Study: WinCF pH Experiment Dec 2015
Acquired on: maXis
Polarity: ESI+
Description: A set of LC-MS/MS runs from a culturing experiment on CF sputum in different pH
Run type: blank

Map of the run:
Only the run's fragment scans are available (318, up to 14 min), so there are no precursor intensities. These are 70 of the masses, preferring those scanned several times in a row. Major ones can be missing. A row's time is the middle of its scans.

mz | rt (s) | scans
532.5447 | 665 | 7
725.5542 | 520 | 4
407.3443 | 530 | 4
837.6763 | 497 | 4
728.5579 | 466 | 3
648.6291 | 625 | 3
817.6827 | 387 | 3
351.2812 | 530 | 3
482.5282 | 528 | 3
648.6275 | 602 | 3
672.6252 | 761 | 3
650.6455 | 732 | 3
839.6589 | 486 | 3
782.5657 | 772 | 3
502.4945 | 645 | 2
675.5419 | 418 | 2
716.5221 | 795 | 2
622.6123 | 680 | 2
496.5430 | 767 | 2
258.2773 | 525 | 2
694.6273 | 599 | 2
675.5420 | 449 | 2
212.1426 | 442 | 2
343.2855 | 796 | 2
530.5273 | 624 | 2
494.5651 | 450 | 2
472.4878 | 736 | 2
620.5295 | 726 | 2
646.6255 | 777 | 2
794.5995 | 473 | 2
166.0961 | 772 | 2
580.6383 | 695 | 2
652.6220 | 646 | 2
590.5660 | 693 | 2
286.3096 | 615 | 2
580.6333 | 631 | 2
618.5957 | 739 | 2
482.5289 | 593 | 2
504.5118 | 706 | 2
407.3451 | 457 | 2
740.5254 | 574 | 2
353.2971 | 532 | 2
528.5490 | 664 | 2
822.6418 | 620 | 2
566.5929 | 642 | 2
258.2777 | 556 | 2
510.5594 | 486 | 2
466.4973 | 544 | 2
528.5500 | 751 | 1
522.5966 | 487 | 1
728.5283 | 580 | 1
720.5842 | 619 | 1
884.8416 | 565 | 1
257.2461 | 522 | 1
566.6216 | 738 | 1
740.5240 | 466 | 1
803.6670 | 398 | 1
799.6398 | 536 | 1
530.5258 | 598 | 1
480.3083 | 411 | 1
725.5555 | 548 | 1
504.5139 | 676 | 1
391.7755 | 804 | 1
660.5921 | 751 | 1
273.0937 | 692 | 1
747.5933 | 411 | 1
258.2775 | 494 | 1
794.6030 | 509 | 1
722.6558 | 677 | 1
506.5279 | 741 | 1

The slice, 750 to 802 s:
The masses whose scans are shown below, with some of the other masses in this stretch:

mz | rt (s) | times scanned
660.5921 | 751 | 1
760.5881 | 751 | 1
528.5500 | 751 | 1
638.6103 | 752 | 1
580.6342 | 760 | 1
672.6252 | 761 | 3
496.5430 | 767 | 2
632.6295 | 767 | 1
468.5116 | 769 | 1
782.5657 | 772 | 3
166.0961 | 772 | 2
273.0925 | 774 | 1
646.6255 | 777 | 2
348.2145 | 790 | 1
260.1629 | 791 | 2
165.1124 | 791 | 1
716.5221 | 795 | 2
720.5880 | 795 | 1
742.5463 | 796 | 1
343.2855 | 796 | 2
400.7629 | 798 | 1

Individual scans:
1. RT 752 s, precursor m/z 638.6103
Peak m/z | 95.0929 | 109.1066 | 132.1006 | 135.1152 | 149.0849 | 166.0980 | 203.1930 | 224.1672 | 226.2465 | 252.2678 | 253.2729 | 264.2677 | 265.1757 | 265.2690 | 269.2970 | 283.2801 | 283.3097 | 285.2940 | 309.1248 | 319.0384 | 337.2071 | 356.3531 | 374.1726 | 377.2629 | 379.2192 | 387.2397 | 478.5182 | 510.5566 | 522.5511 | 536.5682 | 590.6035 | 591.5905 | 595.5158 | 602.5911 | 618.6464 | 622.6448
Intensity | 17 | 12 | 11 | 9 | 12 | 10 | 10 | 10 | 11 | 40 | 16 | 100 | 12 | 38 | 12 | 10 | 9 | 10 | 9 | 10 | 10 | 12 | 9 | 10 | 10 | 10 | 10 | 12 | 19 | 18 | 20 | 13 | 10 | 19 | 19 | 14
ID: Neutral losses: 2 H2O to 602.5911. Formula: undetermined. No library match.

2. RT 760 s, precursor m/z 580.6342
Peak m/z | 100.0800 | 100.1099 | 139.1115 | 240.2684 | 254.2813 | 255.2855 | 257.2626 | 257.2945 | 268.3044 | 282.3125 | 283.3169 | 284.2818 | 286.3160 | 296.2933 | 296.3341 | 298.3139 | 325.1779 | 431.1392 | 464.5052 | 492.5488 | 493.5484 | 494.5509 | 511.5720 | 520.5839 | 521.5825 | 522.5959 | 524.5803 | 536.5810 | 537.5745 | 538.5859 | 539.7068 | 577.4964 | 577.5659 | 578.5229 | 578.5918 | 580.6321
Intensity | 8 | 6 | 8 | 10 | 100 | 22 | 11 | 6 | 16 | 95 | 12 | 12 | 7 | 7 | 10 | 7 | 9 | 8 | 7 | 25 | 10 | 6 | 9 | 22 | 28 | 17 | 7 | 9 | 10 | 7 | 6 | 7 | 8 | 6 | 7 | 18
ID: Ion formula probably C39H82NO+.

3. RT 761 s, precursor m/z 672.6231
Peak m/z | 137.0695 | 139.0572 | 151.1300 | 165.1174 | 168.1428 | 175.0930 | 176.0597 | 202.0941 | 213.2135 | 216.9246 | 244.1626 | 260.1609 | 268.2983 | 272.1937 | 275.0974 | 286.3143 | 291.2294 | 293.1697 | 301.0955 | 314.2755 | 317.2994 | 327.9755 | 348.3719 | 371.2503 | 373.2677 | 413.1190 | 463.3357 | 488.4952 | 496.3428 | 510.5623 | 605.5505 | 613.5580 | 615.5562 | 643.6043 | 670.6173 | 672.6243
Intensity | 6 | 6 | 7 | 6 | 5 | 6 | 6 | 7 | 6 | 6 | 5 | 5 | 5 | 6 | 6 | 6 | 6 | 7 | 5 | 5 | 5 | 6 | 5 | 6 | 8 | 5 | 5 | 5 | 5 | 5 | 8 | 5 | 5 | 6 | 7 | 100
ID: The ion is C42H83NNaO3+. Another ion of the same compound would help confirm this.

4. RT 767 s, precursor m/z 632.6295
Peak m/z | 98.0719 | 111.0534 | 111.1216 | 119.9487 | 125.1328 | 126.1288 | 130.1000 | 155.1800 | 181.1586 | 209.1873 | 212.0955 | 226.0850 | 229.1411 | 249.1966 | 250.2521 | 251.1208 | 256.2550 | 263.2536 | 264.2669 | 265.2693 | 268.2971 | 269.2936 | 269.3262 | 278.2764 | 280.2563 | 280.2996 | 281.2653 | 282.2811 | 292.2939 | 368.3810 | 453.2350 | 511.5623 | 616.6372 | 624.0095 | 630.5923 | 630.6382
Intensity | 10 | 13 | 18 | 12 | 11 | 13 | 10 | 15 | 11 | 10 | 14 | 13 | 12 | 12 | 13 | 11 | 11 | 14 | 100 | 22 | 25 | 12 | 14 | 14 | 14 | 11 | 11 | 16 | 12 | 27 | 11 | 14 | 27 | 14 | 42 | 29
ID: Fragments: 268.2971 C18H38N+, 264.2669 C18H34N+, 155.1800 C11H23+. The fragments point to ceramide: Cer 18:1;O2/24:0, C42H83NO3, [M+H-H2O]+.

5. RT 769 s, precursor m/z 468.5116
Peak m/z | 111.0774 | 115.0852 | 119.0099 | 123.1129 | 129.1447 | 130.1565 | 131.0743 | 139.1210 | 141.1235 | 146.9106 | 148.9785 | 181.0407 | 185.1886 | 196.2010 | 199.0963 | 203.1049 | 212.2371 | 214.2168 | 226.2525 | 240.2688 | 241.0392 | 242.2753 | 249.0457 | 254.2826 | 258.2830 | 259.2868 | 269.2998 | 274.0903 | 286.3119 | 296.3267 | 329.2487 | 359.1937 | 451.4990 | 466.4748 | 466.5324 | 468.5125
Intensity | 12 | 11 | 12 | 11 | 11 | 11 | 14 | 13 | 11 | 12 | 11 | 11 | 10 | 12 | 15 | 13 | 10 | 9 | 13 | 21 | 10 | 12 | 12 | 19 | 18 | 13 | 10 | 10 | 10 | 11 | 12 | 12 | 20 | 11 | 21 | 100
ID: Ion formula probably C31H66NO+. A better scan would help confirm this. Much of the strong signal is not assigned to this ion.

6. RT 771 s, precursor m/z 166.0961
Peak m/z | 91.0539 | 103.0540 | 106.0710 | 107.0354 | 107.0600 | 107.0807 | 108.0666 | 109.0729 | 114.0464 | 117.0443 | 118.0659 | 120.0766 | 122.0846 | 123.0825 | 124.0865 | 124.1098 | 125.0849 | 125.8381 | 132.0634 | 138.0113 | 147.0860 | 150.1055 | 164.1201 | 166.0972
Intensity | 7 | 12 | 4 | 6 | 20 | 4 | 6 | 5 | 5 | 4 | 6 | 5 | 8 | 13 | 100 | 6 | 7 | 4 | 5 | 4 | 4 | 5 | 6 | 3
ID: Neutral losses: C2H2O to 124.0865. C8H12N3O+; most likely C8H11N3O as [M+H]+. No structure assigned.
Possible structures for C8H11N3O [M+H]+ (probability): CC(=O)Nc1ccc(C)c(N)n1 (in silico): 4%; CC(=O)Nc1nc(N)ccc1C (in silico): 3%; CC(=O)Nc1cc(C)cc(N)n1 (in silico): 3%; not listed: 90%

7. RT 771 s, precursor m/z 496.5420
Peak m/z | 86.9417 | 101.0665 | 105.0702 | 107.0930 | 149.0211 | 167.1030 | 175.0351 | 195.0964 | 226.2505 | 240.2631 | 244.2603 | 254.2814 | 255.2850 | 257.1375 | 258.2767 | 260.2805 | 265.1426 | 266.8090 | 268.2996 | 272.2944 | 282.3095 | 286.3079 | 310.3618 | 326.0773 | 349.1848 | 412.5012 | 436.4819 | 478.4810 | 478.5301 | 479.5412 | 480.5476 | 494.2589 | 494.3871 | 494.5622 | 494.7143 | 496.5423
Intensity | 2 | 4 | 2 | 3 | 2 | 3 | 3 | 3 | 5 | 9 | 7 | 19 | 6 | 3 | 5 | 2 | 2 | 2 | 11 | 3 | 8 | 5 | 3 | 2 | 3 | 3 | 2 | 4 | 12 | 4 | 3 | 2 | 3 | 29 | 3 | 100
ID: Neutral losses: H2O to 478.5301. Ion formula probably C33H70NO+.

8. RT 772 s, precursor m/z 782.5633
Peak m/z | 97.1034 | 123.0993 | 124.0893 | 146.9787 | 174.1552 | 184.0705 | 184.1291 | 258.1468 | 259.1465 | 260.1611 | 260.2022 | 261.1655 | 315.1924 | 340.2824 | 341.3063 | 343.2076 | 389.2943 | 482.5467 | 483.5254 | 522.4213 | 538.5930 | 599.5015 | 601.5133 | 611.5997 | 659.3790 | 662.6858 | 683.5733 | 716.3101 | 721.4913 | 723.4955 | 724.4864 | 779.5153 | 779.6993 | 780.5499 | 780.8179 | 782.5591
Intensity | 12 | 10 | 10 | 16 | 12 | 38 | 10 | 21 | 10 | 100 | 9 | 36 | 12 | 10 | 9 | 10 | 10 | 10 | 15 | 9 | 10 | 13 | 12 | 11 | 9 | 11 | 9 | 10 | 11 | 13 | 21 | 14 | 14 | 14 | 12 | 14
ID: Neutral losses: C3H9N to 723.4955. Probably PC 36:4, C44H80NO8P, as [M+H]+.

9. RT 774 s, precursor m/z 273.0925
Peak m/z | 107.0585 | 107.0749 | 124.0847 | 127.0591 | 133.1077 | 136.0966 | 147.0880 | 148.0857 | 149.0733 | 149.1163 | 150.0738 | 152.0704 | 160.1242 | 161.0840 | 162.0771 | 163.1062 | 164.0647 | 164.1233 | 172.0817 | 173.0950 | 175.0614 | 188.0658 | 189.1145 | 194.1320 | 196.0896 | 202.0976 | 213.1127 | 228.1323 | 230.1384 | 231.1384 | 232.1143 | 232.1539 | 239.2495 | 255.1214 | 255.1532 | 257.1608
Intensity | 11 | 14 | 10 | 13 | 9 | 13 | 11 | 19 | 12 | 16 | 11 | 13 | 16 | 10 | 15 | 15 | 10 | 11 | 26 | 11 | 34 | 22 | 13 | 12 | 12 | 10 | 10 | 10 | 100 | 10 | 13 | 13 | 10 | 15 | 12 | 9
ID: Low-mass fragments fit 149.1163 C7H17O3+. Formula: undetermined. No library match.

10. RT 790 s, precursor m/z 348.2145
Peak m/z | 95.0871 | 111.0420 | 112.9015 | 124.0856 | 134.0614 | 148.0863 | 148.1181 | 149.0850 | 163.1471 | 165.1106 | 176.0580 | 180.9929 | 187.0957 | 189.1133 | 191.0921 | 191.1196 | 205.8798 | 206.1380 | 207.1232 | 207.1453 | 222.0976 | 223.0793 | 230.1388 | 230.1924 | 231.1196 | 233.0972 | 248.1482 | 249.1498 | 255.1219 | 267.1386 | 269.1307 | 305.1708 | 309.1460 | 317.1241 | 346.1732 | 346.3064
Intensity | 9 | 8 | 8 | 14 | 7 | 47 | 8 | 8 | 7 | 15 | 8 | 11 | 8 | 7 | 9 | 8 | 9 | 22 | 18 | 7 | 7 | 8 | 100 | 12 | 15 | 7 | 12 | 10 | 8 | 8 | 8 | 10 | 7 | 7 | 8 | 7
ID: Low-mass fragments fit 163.1471 C12H19+. Formula: undetermined. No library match.

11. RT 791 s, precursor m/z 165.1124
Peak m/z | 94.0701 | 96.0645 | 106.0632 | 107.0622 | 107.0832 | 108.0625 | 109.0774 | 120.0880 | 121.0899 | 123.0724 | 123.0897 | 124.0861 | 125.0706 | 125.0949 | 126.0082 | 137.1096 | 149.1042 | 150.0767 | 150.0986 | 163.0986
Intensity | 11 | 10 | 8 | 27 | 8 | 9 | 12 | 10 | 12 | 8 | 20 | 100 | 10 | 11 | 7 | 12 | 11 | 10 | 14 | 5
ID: The ion is C8H13N4+. A better scan would help confirm this.

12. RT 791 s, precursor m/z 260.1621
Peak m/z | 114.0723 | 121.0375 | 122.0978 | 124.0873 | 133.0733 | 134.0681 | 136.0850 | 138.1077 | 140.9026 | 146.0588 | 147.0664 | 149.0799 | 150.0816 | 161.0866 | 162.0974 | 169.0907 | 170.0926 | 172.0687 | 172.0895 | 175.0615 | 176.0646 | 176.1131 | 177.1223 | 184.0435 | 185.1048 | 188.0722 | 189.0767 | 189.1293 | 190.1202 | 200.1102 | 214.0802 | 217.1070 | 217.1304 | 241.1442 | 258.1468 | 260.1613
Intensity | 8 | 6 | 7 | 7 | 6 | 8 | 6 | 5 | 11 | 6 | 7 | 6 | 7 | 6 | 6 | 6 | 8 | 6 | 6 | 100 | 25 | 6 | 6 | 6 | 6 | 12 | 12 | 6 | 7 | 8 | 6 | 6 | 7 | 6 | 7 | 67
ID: C16H22NO2+; most likely C16H21NO2 as [M+H]+. No structure assigned. Likely class: Quinolines and derivatives.
Possible structures for C16H21NO2 [M+H]+ (probability): 2-heptyl-3-hydroxy-4(1H)-Quinolone, CCCCCCCc1nc2ccccc2c(O)c1O: 15%; not listed: 85%

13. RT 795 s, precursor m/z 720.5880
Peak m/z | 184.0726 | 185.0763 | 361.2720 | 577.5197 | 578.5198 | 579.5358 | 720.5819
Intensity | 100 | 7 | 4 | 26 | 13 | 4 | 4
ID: Level 3: PC O-32:0 | C40H82NO7P | [M+H]+.

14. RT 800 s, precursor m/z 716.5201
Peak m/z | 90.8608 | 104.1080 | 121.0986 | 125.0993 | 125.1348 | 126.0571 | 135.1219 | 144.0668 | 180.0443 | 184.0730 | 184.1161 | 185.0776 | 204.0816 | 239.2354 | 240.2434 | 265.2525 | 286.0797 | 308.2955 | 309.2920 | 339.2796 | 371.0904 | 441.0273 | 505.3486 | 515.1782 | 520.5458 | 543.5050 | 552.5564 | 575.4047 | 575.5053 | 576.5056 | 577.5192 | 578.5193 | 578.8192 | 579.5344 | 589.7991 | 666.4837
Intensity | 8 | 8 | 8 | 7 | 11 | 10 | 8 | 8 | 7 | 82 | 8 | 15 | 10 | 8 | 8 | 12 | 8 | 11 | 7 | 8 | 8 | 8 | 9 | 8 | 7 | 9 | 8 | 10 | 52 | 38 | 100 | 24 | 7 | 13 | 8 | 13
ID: The ion is C39H75NO8P+. Likely class: Glycerophospholipids.

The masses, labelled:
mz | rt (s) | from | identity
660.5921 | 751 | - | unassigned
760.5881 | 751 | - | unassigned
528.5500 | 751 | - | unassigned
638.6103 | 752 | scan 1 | unassigned
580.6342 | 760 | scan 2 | tentatively C39H82NO+
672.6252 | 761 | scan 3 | probably C42H83NNaO3+
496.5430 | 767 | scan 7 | tentatively C33H70NO+
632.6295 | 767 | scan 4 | Cer 18:1;O2/24:0, C42H83NO3 [M+H-H2O]+
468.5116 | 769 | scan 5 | tentatively C31H66NO+ (the spectrum may be mixed)
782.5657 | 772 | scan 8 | likely PC 36:4, C44H80NO8P [M+H]+
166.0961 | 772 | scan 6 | probably C8H11N3O [M+H]+
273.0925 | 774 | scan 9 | unassigned
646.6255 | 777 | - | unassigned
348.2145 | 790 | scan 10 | unassigned
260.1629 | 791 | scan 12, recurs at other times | probably C16H21NO2 [M+H]+ (perhaps background, or a peak's tail)
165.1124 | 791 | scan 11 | probably C8H13N4+
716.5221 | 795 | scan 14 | C39H75NO8P+
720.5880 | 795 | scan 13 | PC O-32:0, C40H82NO7P [M+H]+
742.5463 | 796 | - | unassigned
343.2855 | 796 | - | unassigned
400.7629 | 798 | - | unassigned